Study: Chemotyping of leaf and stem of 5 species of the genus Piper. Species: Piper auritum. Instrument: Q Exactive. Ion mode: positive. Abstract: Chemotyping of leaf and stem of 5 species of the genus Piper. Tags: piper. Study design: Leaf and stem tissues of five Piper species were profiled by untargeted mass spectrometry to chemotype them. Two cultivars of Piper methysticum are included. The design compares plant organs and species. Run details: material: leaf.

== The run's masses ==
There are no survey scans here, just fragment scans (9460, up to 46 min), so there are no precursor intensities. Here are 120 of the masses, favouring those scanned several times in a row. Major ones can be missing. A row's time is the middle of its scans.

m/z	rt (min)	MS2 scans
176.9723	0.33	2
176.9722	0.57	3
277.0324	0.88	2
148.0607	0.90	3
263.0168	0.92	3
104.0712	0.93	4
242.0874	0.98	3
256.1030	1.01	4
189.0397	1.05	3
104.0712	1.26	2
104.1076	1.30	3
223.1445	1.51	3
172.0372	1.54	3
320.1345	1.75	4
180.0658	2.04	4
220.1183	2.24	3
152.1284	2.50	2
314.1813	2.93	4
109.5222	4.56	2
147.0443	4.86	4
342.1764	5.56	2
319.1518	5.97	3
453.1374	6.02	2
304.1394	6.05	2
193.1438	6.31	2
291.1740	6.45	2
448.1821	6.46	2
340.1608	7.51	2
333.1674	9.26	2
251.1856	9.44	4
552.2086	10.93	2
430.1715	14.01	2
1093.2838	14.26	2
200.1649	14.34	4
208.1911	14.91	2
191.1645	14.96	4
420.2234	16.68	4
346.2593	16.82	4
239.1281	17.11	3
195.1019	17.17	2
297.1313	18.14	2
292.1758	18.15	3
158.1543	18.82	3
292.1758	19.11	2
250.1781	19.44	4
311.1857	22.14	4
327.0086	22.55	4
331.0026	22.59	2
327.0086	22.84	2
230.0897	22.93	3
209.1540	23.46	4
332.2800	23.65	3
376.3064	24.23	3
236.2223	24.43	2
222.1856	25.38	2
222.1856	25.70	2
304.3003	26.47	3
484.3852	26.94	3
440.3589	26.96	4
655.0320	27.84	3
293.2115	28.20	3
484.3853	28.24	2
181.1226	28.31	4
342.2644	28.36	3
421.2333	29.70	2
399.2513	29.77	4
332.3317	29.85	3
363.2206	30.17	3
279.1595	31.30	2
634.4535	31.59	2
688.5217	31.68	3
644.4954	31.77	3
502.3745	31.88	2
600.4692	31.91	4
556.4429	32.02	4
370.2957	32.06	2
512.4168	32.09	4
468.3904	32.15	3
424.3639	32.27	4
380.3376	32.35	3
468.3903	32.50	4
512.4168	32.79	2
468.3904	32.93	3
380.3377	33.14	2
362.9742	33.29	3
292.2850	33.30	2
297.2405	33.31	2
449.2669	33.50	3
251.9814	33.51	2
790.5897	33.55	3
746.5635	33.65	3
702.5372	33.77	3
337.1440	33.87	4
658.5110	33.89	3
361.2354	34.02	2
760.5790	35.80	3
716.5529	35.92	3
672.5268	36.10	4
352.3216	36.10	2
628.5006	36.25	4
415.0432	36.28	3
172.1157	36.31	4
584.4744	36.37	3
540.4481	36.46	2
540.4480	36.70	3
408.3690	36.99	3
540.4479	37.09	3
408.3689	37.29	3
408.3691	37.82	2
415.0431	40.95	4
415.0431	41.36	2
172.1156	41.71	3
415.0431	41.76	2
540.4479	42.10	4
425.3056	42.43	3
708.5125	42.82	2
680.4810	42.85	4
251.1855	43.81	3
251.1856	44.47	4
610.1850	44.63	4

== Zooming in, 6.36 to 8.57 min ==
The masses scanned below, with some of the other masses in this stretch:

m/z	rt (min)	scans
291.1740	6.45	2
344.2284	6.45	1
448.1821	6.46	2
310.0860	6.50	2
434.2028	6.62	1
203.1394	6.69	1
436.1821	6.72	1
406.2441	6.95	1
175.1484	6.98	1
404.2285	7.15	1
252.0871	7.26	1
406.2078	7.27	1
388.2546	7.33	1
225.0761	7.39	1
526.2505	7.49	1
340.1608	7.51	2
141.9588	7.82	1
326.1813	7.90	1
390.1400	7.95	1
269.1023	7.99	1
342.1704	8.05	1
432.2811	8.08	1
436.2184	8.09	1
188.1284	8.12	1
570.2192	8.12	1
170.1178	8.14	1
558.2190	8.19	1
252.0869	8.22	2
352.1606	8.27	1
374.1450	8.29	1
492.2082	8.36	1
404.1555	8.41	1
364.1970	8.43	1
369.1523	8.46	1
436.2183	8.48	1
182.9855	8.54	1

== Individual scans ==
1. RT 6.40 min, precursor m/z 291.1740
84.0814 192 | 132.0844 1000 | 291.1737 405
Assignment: Likely formula C13H26N2O3S ([M+H]+, ion C13H27N2O3S+).
Peak formulas, by exact mass:
  84.0814: C5H10N+
  132.0844: C6H14NS+
  291.1737: C13H27N2O3S+ (precursor)

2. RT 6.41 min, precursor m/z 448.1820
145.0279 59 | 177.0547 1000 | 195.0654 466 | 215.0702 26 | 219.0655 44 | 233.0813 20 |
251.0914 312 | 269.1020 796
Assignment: [M+NH4]+ of C19H26O11; a weak lead is COc1cc(C=CC(=O)OCC(CO)OC2OC(CO)C(O)C(O)C2O)ccc1O or something close to it.
Peak formulas, by exact mass:
  145.0279: C9H5O2+
  177.0547: C10H9O3+
  195.0654: C10H11O4+
  219.0655: C12H11O4+
  251.0914: C13H15O5+
  269.1020: C13H17O6+

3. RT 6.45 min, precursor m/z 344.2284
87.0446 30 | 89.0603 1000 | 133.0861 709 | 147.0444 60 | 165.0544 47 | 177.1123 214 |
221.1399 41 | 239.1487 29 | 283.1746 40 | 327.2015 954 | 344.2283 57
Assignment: C14H30O8, seen as [M+NH4]+; assigned to heptaethylene glycol, OCCOCCOCCOCCOCCOCCOCCO. Likely class: Organooxygen compounds.
Peak formulas, by exact mass:
  89.0603: C4H9O2+
  133.0861: C6H13O3+
  147.0444: C9H7O2+
  165.0544: C9H9O3+
  177.1123: C8H17O4+
  327.2015: C14H31O8+
  344.2283: C14H34NO8+ (precursor)
Candidates for C14H30O8 [M+NH4]+, with the chance of each:
  95% heptaethylene glycol, OCCOCCOCCOCCOCCOCCOCCO
  5% none of these

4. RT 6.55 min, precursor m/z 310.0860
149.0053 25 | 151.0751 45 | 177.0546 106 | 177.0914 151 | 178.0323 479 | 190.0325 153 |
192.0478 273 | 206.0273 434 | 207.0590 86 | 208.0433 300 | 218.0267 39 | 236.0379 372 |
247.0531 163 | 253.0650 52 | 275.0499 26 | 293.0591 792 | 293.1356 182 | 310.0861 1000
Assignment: Likely formula C13H15N3O4S ([M+H]+, ion C13H16N3O4S+). Likely class: Carboxylic acids and derivatives.
Peak formulas, by exact mass:
  151.0751: C9H11O2+
  177.0546: C10H9O3+
  177.0914: C11H13O2+
  178.0323: C9H8NOS+
  190.0325: C10H8NOS+
  192.0478: C10H10NOS+
  206.0273: C10H8NO2S+
  207.0590: C10H11N2OS+
  208.0433: C10H10NO2S+
  218.0267: C11H8NO2S+
  236.0379: C11H10NO3S+
  247.0531: C12H11N2O2S+
  253.0650: C11H13N2O3S+
  293.0591: C13H13N2O4S+
  310.0861: C13H16N3O4S+ (precursor)
Candidates for C13H15N3O4S [M+H]+, with the chance of each:
  12% NC(Cc1cc(O)c2c(c1)SCC=N2)C(=O)NCC(=O)O (in silico)
  5% CNC(=O)C1=Nc2c(O)cc(CC(N)C(=O)O)cc2SC1 (in silico)
  83% none of these

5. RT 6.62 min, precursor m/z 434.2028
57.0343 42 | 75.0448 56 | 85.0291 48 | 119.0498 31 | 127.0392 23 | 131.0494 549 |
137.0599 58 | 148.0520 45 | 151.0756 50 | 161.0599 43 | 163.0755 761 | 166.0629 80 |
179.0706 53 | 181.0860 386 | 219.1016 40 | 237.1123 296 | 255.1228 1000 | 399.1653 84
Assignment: [M+NH4]+ of C19H28O10; a weak lead is COc1cc(C=CCO)ccc1OC(CO)COC1OC(CO)C(O)C(O)C1O or something close to it.
Peak formulas, by exact mass:
  57.0343: C3H5O+
  75.0448: C3H7O2+
  85.0291: C4H5O2+
  131.0494: C9H7O+
  137.0599: C8H9O2+
  151.0756: C9H11O2+
  161.0599: C10H9O2+
  163.0755: C10H11O2+
  179.0706: C10H11O3+
  181.0860: C10H13O3+
  237.1123: C13H17O4+
  255.1228: C13H19O5+
  399.1653: C19H27O9+
Candidates for C19H28O10 [M+NH4]+, with the chance of each:
  28% COc1cc(C=CCO)ccc1OC(CO)COC1OC(CO)C(O)C(O)C1O
  13% COc1cc(C=CCOC(CO)COC2OC(CO)C(O)C(O)C2O)ccc1O
  59% none of these

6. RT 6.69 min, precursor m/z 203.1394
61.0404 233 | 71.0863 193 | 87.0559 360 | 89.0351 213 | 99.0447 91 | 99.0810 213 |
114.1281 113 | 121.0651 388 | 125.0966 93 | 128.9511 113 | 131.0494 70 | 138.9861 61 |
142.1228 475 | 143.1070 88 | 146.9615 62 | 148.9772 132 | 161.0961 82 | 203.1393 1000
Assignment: Ion formula C9H19N2O3+; adduct and structure open.
Peak formulas, by exact mass:
  71.0863: C5H11+
  87.0559: C3H7N2O+
  89.0351: C2H5N2O2+
  99.0447: C5H7O2+
  99.0810: C6H11O+
  114.1281: C7H16N+
  121.0651: C8H9O+
  125.0966: C8H13O+
  142.1228: C8H16NO+
  143.1070: C8H15O2+
  203.1393: C9H19N2O3+ (precursor)

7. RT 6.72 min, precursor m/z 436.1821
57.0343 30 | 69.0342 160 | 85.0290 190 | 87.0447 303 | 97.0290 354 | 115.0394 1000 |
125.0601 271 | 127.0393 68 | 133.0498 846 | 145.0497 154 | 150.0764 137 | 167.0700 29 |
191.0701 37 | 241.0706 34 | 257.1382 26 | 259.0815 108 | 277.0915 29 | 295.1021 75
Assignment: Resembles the [M+NH4]+ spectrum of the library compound (CC(C)=CCc1cc(OC2OC(COC3OCC(O)(CO)C3O)C(O)C(O)C2O)ccc1O, m/z 490.2283); the precursor differs by -C4H6. So [M+NH4]+ of C18H26O11. The formula is firmer than the structure.
Peak formulas, by exact mass:
  57.0343: C3H5O+
  69.0342: C4H5O+
  85.0290: C4H5O2+
  87.0447: C4H7O2+
  97.0290: C5H5O2+
  115.0394: C5H7O3+
  125.0601: C7H9O2+
  127.0393: C6H7O3+
  133.0498: C5H9O4+
  145.0497: C6H9O4+
  150.0764: C5H12NO4+
  167.0700: C9H11O3+
  191.0701: C11H11O3+
  241.0706: C11H13O6+
  259.0815: C11H15O7+
  277.0915: C11H17O8+
  295.1021: C11H19O9+

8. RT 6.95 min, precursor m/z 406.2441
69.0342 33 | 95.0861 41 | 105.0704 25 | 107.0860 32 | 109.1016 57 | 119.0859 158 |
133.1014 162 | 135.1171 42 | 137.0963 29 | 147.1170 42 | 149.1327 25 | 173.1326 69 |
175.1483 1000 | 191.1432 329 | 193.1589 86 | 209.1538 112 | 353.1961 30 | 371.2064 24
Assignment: Likely formula C19H32O8 ([M+NH4]+, ion C19H36NO8+).
Peak formulas, by exact mass:
  95.0861: C7H11+
  109.1016: C8H13+
  119.0859: C9H11+
  133.1014: C10H13+
  135.1171: C10H15+
  147.1170: C11H15+
  173.1326: C13H17+
  175.1483: C13H19+
  191.1432: C13H19O+
  193.1589: C13H21O+
  209.1538: C13H21O2+

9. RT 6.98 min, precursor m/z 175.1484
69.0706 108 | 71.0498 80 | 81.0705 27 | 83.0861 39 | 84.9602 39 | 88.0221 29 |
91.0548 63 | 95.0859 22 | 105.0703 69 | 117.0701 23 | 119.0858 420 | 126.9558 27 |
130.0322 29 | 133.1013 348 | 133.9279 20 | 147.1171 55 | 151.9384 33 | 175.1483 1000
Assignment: Ion formula C13H19+; adduct and structure open.
Peak formulas, by exact mass:
  69.0706: C5H9+
  81.0705: C6H9+
  83.0861: C6H11+
  91.0548: C7H7+
  95.0859: C7H11+
  105.0703: C8H9+
  117.0701: C9H9+
  119.0858: C9H11+
  133.1013: C10H13+
  147.1171: C11H15+
  175.1483: C13H19+ (precursor)
Candidates for C13H20O [M+H-H2O]+, with the chance of each:
  12% 2,5,5-trimethyl-1,3,6,7-tetrahydronaphthalen-2-ol, CC1(O)CC=C2C(=CCCC2(C)C)C1
  3% CC1=CC2=CC(O)CC(C)(C)C2CC1 (in silico)
  85% none of these

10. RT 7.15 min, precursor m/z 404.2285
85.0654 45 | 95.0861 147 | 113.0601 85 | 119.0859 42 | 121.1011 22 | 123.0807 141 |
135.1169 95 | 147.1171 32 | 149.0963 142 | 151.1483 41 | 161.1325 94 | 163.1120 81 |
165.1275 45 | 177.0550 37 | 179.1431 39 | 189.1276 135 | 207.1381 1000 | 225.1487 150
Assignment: Likely formula C19H30O8 ([M+NH4]+, ion C19H34NO8+).
Peak formulas, by exact mass:
  85.0654: C5H9O+
  95.0861: C7H11+
  113.0601: C6H9O2+
  119.0859: C9H11+
  123.0807: C8H11O+
  135.1169: C10H15+
  149.0963: C10H13O+
  151.1483: C11H19+
  161.1325: C12H17+
  163.1120: C11H15O+
  165.1275: C11H17O+
  189.1276: C13H17O+
  207.1381: C13H19O2+
  225.1487: C13H21O3+

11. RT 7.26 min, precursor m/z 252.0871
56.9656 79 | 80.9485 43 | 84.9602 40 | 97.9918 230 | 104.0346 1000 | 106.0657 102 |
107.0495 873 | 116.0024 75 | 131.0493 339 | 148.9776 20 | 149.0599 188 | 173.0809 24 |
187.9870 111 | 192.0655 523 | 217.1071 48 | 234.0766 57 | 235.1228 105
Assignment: Likely formula C12H13NO5 ([M+H]+, ion C12H14NO5+).
Peak formulas, by exact mass:
  104.0346: C3H6NO3+
  106.0657: C7H8N+
  107.0495: C7H7O+
  131.0493: C9H7O+
  149.0599: C9H9O2+
  192.0655: C10H10NO3+
  234.0766: C12H12NO4+
Candidates for C12H13NO5 [M+H]+, with the chance of each:
  21% O=C(O)CC(=O)NC(CC(=O)O)c1ccccc1 (in silico)
  79% none of these

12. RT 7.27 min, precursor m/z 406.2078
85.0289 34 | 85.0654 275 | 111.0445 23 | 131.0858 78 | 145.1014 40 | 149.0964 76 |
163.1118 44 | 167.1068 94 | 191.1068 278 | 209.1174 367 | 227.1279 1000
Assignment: [M+NH4]+, C18H28O9, O=C(O)CC1CCC(=O)C1CC=CCCOC1OC(CO)C(O)C(O)C1O, 12:4+3O fatty acyl hexoside [level 2] Isomers are not excluded.
Peak formulas, by exact mass:
  85.0289: C4H5O2+
  85.0654: C5H9O+
  111.0445: C6H7O2+
  131.0858: C10H11+
  145.1014: C11H13+
  149.0964: C10H13O+
  163.1118: C11H15O+
  167.1068: C10H15O2+
  191.1068: C12H15O2+
  209.1174: C12H17O3+
  227.1279: C12H19O4+

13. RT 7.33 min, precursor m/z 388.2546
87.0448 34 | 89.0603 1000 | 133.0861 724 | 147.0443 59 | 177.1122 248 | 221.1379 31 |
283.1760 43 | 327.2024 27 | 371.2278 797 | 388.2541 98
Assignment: C16H34O9, seen as [M+NH4]+; assigned to Octaethylene glycol, OCCOCCOCCOCCOCCOCCOCCOCCO.
Peak formulas, by exact mass:
  89.0603: C4H9O2+
  133.0861: C6H13O3+
  147.0443: C9H7O2+
  177.1122: C8H17O4+
  283.1760: C12H27O7+
  371.2278: C16H35O9+
  388.2541: C16H38NO9+ (precursor)
Candidates for C16H34O9 [M+NH4]+, with the chance of each:
  92% Octaethylene glycol, OCCOCCOCCOCCOCCOCCOCCOCCO
  8% none of these

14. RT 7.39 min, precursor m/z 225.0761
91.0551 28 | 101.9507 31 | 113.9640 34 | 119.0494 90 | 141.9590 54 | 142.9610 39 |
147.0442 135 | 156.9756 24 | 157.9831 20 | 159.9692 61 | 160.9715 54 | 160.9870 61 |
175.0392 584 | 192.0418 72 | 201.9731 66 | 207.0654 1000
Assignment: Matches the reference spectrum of Sinapic acid. Formula C11H12O5, ion [M+H]+, structure COc1cc(C=CC(=O)O)cc(OC)c1O. Belongs to Cinnamic acids and derivatives.
Peak formulas, by exact mass:
  91.0551: C7H7+ benzyl/tropylium
  119.0494: C8H7O+
  147.0442: C9H7O2+ coumaroyl acylium
  175.0392: C10H7O3+
  207.0654: C11H11O4+

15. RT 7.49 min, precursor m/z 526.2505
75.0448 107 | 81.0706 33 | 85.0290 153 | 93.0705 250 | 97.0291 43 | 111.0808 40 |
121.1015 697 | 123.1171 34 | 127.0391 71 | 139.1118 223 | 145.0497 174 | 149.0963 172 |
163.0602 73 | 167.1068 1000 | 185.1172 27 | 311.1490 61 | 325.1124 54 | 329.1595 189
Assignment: [M+NH4]+ of C22H36O13; a weak lead is CC(=CCOC1OC(CO)C(O)C(O)C1O)CCC=C(C)C(=O)OC1OC(CO)C(O)C(O)C1O or something close to it.
Peak formulas, by exact mass:
  75.0448: C3H7O2+
  85.0290: C4H5O2+
  93.0705: C7H9+
  97.0291: C5H5O2+
  111.0808: C7H11O+
  121.1015: C9H13+
  127.0391: C6H7O3+
  139.1118: C9H15O+
  145.0497: C6H9O4+
  149.0963: C10H13O+
  163.0602: C6H11O5+
  167.1068: C10H15O2+
  325.1124: C12H21O10+
  329.1595: C16H25O7+
Candidates for C22H36O13 [M+NH4]+, with the chance of each:
  20% CC(=CCOC1OC(CO)C(O)C(O)C1O)CCC=C(C)C(=O)OC1OC(CO)C(O)C(O)C1O
  3% 6-O-Oleuropeoylsucrose, CC(C)(O)C1CC=C(C(=O)OCC2OC(OC3(CO)OC(CO)C(O)C3O)C(O)C(O)C2O)CC1
  77% none of these

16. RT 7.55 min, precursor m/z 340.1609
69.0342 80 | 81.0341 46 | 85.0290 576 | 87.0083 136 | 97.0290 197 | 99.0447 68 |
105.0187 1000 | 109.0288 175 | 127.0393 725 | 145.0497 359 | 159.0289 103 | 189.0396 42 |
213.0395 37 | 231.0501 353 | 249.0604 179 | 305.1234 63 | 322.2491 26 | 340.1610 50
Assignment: Likely formula C13H22O9 ([M+NH4]+, ion C13H26NO9+).
Peak formulas, by exact mass:
  69.0342: C4H5O+
  81.0341: C5H5O+
  85.0290: C4H5O2+
  87.0083: C3H3O3+
  97.0290: C5H5O2+
  99.0447: C5H7O2+
  105.0187: C3H5O4+
  109.0288: C6H5O2+
  127.0393: C6H7O3+
  145.0497: C6H9O4+
  159.0289: C6H7O5+
  305.1234: C13H21O8+
  340.1610: C13H26NO9+ (precursor)
Candidates for C13H22O9 [M+NH4]+, with the chance of each:
  11% CCCCOC1OC(COC(=O)CC(=O)O)C(O)C(O)C1O (in silico)
  3% CC(C)COC1OC(COC(=O)CC(=O)O)C(O)C(O)C1O (in silico)
  86% none of these

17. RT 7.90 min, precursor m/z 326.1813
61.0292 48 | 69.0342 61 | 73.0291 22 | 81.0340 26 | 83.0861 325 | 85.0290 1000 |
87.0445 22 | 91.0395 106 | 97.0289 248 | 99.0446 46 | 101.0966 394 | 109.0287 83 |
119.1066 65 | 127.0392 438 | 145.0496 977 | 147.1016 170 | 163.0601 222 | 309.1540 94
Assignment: Likely formula C13H24O8 ([M+NH4]+, ion C13H28NO8+).
Peak formulas, by exact mass:
  61.0292: C2H5O2+
  69.0342: C4H5O+
  83.0861: C6H11+
  85.0290: C4H5O2+
  91.0395: C3H7O3+
  97.0289: C5H5O2+
  99.0446: C5H7O2+
  101.0966: C6H13O+
  109.0287: C6H5O2+
  119.1066: C6H15O2+
  127.0392: C6H7O3+
  145.0496: C6H9O4+
  147.1016: C7H15O3+
  163.0601: C6H11O5+
  309.1540: C13H25O8+

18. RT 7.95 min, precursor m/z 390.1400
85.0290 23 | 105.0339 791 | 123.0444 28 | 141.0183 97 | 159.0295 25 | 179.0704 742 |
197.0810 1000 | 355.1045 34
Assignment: Likely formula C16H20O10 ([M+NH4]+, ion C16H24NO10+). Likely class: Organooxygen compounds.
Peak formulas, by exact mass:
  105.0339: C7H5O+
  141.0183: C6H5O4+
  179.0704: C10H11O3+
  197.0810: C10H13O4+

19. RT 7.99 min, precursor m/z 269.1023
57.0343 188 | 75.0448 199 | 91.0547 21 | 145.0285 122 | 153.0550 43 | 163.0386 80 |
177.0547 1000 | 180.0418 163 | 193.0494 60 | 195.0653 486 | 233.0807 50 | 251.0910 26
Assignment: Likely formula C13H16O6 ([M+H]+, ion C13H17O6+). Likely class: Cinnamic acids and derivatives.
Peak formulas, by exact mass:
  57.0343: C3H5O+
  75.0448: C3H7O2+
  145.0285: C9H5O2+
  153.0550: C8H9O3+
  163.0386: C9H7O3+
  177.0547: C10H9O3+
  180.0418: C9H8O4+•
  193.0494: C10H9O4+
  195.0653: C10H11O4+
  233.0807: C13H13O4+

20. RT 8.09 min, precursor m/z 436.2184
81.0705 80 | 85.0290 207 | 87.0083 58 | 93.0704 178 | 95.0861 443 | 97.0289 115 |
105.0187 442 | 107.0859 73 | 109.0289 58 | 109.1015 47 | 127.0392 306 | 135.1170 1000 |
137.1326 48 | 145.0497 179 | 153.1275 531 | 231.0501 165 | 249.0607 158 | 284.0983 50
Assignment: Likely formula C19H30O10 ([M+NH4]+, ion C19H34NO10+).
Peak formulas, by exact mass:
  81.0705: C6H9+
  85.0290: C4H5O2+
  87.0083: C3H3O3+
  93.0704: C7H9+
  95.0861: C7H11+
  97.0289: C5H5O2+
  105.0187: C3H5O4+
  107.0859: C8H11+
  109.0289: C6H5O2+
  109.1015: C8H13+
  127.0392: C6H7O3+
  135.1170: C10H15+
  137.1326: C10H17+
  145.0497: C6H9O4+
  153.1275: C10H17O+
  231.0501: C9H11O7+
  249.0607: C9H13O8+
  284.0983: C9H18NO9+
Candidates for C19H30O10 [M+NH4]+, with the chance of each:
  9% CC(C)C1=CC(OC2OC(COC(=O)CC(=O)O)C(O)C(O)C2O)C(C)(O)CC1
  6% CC(C)C1=C(OC2OC(COC(=O)CC(=O)O)C(O)C(O)C2O)CC(C)(O)CC1
  85% none of these

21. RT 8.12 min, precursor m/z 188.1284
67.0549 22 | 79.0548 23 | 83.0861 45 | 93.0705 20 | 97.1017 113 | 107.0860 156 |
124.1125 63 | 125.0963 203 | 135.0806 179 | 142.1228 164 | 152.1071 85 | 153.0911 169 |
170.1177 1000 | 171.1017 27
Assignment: Tentatively 9-amino-9-oxononanoic acid, NC(=O)CCCCCCCC(=O)O (C9H17NO3, [M+H]+). Likely class: Fatty Acyls.
Peak formulas, by exact mass:
  83.0861: C6H11+
  97.1017: C7H13+
  107.0860: C8H11+
  124.1125: C8H14N+
  125.0963: C8H13O+
  135.0806: C9H11O+
  142.1228: C8H16NO+
  152.1071: C9H14NO+
  153.0911: C9H13O2+
  170.1177: C9H16NO2+
Candidates for C9H17NO3 [M+H]+, with the chance of each:
  53% 9-amino-9-oxononanoic acid, NC(=O)CCCCCCCC(=O)O
  7% 8-amino-7-oxononanoic acid, CC(N)C(=O)CCCCCC(=O)O
  5% 8-amino-2-methyl-8-oxooctanoic acid, CC(CCCCCC(N)=O)C(=O)O
  35% none of these

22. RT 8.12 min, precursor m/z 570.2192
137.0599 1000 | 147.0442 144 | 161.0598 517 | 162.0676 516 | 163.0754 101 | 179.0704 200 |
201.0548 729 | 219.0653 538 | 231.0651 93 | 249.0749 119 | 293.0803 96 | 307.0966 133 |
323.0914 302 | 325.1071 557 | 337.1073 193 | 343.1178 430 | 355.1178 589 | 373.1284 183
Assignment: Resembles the [M+NH4]+ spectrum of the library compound (COc1ccc(C(OC2OC(CO)C(O)C(O)C2O)C(CO)Oc2ccc(C=CCO)cc2OC)cc1O, m/z 556.2389); the precursor differs by +O -H2. That gives C26H32O13 ([M+NH4]+). Treat the relationship as a lead only.
Peak formulas, by exact mass:
  137.0599: C8H9O2+
  147.0442: C9H7O2+
  161.0598: C10H9O2+
  162.0676: C10H10O2+•
  163.0754: C10H11O2+
  179.0704: C10H11O3+
  201.0548: C12H9O3+
  219.0653: C12H11O4+
  231.0651: C13H11O4+
  293.0803: C18H13O4+
  343.1178: C19H19O6+
  373.1284: C20H21O7+

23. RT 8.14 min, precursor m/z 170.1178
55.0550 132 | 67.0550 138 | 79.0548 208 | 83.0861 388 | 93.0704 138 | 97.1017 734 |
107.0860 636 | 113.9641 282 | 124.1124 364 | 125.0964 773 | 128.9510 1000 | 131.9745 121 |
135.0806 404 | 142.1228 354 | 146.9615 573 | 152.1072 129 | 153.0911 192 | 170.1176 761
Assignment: Comes out with scan 21, and the two masses fit one molecule, C9H17NO3, as [M+H]+ there and [M+H-H2O]+ here. That would make the ion C9H16NO2+.
Peak formulas, by exact mass:
  55.0550: C4H7+
  67.0550: C5H7+
  79.0548: C6H7+
  83.0861: C6H11+
  93.0704: C7H9+
  97.1017: C7H13+
  107.0860: C8H11+
  124.1124: C8H14N+
  125.0964: C8H13O+
  135.0806: C9H11O+
  142.1228: C8H16NO+
  152.1072: C9H14NO+
  153.0911: C9H13O2+
  170.1176: C9H16NO2+ (precursor)

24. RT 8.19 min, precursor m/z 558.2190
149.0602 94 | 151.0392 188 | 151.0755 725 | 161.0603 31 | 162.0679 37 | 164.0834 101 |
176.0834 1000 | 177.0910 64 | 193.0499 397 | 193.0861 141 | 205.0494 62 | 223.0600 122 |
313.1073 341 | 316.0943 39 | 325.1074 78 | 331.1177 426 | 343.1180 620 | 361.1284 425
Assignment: Likely formula C25H32O13 ([M+NH4]+, ion C25H36NO13+). Likely class: Lignan glycosides.
Peak formulas, by exact mass:
  149.0602: C9H9O2+
  151.0392: C8H7O3+
  151.0755: C9H11O2+
  164.0834: C10H12O2+•
  176.0834: C11H12O2+•
  177.0910: C11H13O2+
  193.0499: C10H9O4+
  193.0861: C11H13O3+
  205.0494: C11H9O4+
  223.0600: C11H11O5+
  331.1177: C18H19O6+
  361.1284: C19H21O7+
Candidates for C25H32O13 [M+NH4]+, with the chance of each:
  12% COc1ccc(C(O)C(CO)Oc2ccc(C(=O)OC3OC(CO)C(O)C(O)C3O)cc2OC)cc1OC (in silico)
  88% none of these

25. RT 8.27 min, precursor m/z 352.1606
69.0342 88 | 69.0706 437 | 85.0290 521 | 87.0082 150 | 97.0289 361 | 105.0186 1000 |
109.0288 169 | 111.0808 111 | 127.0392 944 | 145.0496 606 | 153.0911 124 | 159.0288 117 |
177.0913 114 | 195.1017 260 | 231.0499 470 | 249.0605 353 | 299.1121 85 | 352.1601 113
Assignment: Likely formula C14H22O9 ([M+NH4]+, ion C14H26NO9+).
Peak formulas, by exact mass:
  69.0342: C4H5O+
  69.0706: C5H9+
  85.0290: C4H5O2+
  87.0082: C3H3O3+
  97.0289: C5H5O2+
  105.0186: C3H5O4+
  109.0288: C6H5O2+
  111.0808: C7H11O+
  127.0392: C6H7O3+
  145.0496: C6H9O4+
  153.0911: C9H13O2+
  159.0288: C6H7O5+
  177.0913: C11H13O2+
  195.1017: C11H15O3+
  249.0605: C9H13O8+
  299.1121: C14H19O7+
  352.1601: C14H26NO9+ (precursor)
Candidates for C14H22O9 [M+NH4]+, with the chance of each:
  10% CC(C)=CCOC1OC(COC(=O)CC(=O)O)C(O)C(O)C1O (in silico)
  4% C=CC(C)(C)OC1OC(COC(=O)CC(=O)O)C(O)C(O)C1O (in silico)
  86% none of these

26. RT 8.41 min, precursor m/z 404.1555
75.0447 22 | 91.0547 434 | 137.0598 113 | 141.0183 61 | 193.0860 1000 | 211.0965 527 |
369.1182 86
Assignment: Ion formula C17H26NO10+; adduct and structure open. Likely class: Organooxygen compounds.
Peak formulas, by exact mass:
  91.0547: C7H7+
  137.0598: C8H9O2+
  141.0183: C6H5O4+
  193.0860: C11H13O3+
  211.0965: C11H15O4+
  369.1182: C17H21O9+

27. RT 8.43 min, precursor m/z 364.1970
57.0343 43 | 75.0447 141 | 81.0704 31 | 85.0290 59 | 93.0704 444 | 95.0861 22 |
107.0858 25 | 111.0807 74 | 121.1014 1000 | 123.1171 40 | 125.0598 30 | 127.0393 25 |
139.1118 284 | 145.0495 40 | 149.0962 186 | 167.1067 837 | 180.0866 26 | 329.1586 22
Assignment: [M+NH4]+ of [(2S,3R,4S,5S,6R)-3,4,5-trihydroxy-6-(hydroxymethyl)oxan-2-yl] (2E,6E)-8-hydroxy-2,6-dimethylocta-2,6-dienoate (C16H26O8); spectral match. CC(=CCO)CCC=C(C)C(=O)OC1OC(CO)C(O)C(O)C1O Stereochemistry is not determined. Belongs to Lipids and lipid-like molecules / Prenol lipids.
Peak formulas, by exact mass:
  57.0343: C3H5O+
  75.0447: C3H7O2+
  81.0704: C6H9+
  85.0290: C4H5O2+
  93.0704: C7H9+
  95.0861: C7H11+
  107.0858: C8H11+
  111.0807: C7H11O+
  121.1014: C9H13+
  123.1171: C9H15+
  125.0598: C7H9O2+
  127.0393: C6H7O3+
  139.1118: C9H15O+
  145.0495: C6H9O4+
  149.0962: C10H13O+
  167.1067: C10H15O2+
  180.0866: C6H14NO5+

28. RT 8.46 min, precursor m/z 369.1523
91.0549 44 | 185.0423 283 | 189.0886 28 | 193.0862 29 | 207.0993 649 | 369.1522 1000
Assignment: Appears at about the same time as scan 27, and together they fit one molecule, C16H26O8, as [M+NH4]+ there and [M+Na]+ here. The ion is then C16H26NaO8+.
Peak formulas, by exact mass:
  91.0549: C7H7+
  185.0423: C6H10NaO5+
  189.0886: C10H14NaO2+
  193.0862: C11H13O3+
  207.0993: C10H16NaO3+
  369.1522: C16H26NaO8+ (precursor)

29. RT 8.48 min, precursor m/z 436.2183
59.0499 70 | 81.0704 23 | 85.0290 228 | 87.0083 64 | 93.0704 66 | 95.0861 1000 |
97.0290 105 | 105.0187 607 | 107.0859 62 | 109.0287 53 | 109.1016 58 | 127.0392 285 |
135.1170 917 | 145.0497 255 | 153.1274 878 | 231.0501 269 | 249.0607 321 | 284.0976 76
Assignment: Likely formula C19H30O10 ([M+NH4]+, ion C19H34NO10+). Likely class: Prenol lipids.
Peak formulas, by exact mass:
  59.0499: C3H7O+
  85.0290: C4H5O2+
  87.0083: C3H3O3+
  93.0704: C7H9+
  95.0861: C7H11+
  97.0290: C5H5O2+
  105.0187: C3H5O4+
  107.0859: C8H11+
  109.0287: C6H5O2+
  109.1016: C8H13+
  127.0392: C6H7O3+
  135.1170: C10H15+
  145.0497: C6H9O4+
  153.1274: C10H17O+
  231.0501: C9H11O7+
  249.0607: C9H13O8+
  284.0976: C9H18NO9+
Candidates for C19H30O10 [M+NH4]+, with the chance of each:
  9% CC(C)C1=CC(OC2OC(COC(=O)CC(=O)O)C(O)C(O)C2O)C(C)(O)CC1
  6% CC(C)C1=C(OC2OC(COC(=O)CC(=O)O)C(O)C(O)C2O)CC(C)(O)CC1
  85% none of these

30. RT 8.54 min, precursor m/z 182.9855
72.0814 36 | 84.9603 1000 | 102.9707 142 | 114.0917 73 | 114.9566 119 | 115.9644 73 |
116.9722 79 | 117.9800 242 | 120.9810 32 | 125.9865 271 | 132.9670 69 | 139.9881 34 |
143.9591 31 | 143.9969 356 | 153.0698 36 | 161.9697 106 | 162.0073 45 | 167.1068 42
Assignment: Reads as inorganic or metal-containing ion.

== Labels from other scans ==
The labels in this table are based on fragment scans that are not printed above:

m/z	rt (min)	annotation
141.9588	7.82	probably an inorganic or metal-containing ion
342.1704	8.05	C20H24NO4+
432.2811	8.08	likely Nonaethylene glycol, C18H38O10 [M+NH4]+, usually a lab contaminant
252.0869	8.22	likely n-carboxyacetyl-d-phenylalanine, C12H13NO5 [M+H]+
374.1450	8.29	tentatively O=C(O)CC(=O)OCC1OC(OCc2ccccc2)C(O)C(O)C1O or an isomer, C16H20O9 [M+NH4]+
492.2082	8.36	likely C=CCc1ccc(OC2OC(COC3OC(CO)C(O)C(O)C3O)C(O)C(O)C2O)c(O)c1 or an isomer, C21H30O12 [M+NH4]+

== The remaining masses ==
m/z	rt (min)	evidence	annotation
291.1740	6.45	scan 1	probably C13H26N2O3S [M+H]+
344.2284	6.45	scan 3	heptaethylene glycol, C14H30O8 [M+NH4]+, usually a lab contaminant
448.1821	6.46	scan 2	tentatively COc1cc(C=CC(=O)OCC(CO)OC2OC(CO)C(O)C(O)C2O)ccc1O or an isomer, C19H26O11 [M+NH4]+
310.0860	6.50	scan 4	probably C13H15N3O4S [M+H]+
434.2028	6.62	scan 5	tentatively COc1cc(C=CCO)ccc1OC(CO)COC1OC(CO)C(O)C(O)C1O or an isomer, C19H28O10 [M+NH4]+
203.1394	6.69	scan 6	C9H19N2O3+
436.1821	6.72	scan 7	probably C18H26O11 [M+NH4]+
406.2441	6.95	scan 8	probably C19H32O8 [M+NH4]+
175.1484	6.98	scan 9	C13H19+
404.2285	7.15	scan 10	probably C19H30O8 [M+NH4]+
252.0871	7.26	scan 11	probably C12H13NO5 [M+H]+
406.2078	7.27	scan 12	putatively 12:4+3O fatty acyl hexoside or an isomer, C18H28O9 [M+NH4]+
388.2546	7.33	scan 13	Octaethylene glycol, C16H34O9 [M+NH4]+, usually a lab contaminant
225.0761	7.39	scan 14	putatively Sinapic acid, C11H12O5 [M+H]+
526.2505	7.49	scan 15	tentatively CC(=CCOC1OC(CO)C(O)C(O)C1O)CCC=C(C)C(=O)OC1OC(CO)C(O)C(O)C1O or an isomer, C22H36O13 [M+NH4]+
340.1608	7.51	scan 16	probably C13H22O9 [M+NH4]+
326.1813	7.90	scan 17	probably C13H24O8 [M+NH4]+
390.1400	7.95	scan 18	probably C16H20O10 [M+NH4]+
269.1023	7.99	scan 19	probably C13H16O6 [M+H]+
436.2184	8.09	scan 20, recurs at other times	probably C19H30O10 [M+NH4]+ (perhaps background, or a peak's tail)
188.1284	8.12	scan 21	tentatively 9-amino-9-oxononanoic acid, C9H17NO3 [M+H]+
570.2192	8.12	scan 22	probably C26H32O13 [M+NH4]+
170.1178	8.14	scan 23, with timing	probably [M+H-H2O]+ of the molecule that gives 188.1284 (tentatively 9-amino-9-oxononanoic acid)
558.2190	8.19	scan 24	probably C25H32O13 [M+NH4]+
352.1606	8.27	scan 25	probably C14H22O9 [M+NH4]+
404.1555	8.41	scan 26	C17H26NO10+
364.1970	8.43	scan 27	putatively [(2S,3R,4S,5S,6R)-3,4,5-trihydroxy-6-(hydroxymethyl)oxan-2-yl] (2E,6E)-8-hydroxy-2,6-dimethylocta-2,6-dienoate or an isomer, C16H26O8 [M+NH4]+
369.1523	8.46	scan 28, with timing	probably [M+Na]+ of the molecule that gives 364.1970 (C16H26O8)
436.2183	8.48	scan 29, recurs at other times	probably C19H30O10 [M+NH4]+ (perhaps background, or a peak's tail)
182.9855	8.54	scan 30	probably an inorganic or metal-containing ion

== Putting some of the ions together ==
- At 8.12 min, 2 masses probably come from one molecule, tentatively 9-amino-9-oxononanoic acid (C9H17NO3): 188.1284 [M+H]+ and 170.1178 [M+H-H2O]+.
- At 8.43 min, 2 masses probably come from one molecule, putatively [(2S,3R,4S,5S,6R)-3,4,5-trihydroxy-6-(hydroxymethyl)oxan-2-yl] (2E,6E)-8-hydroxy-2,6-dimethylocta-2,6-dienoate or an isomer (C16H26O8): 364.1970 [M+NH4]+ and 369.1523 [M+Na]+.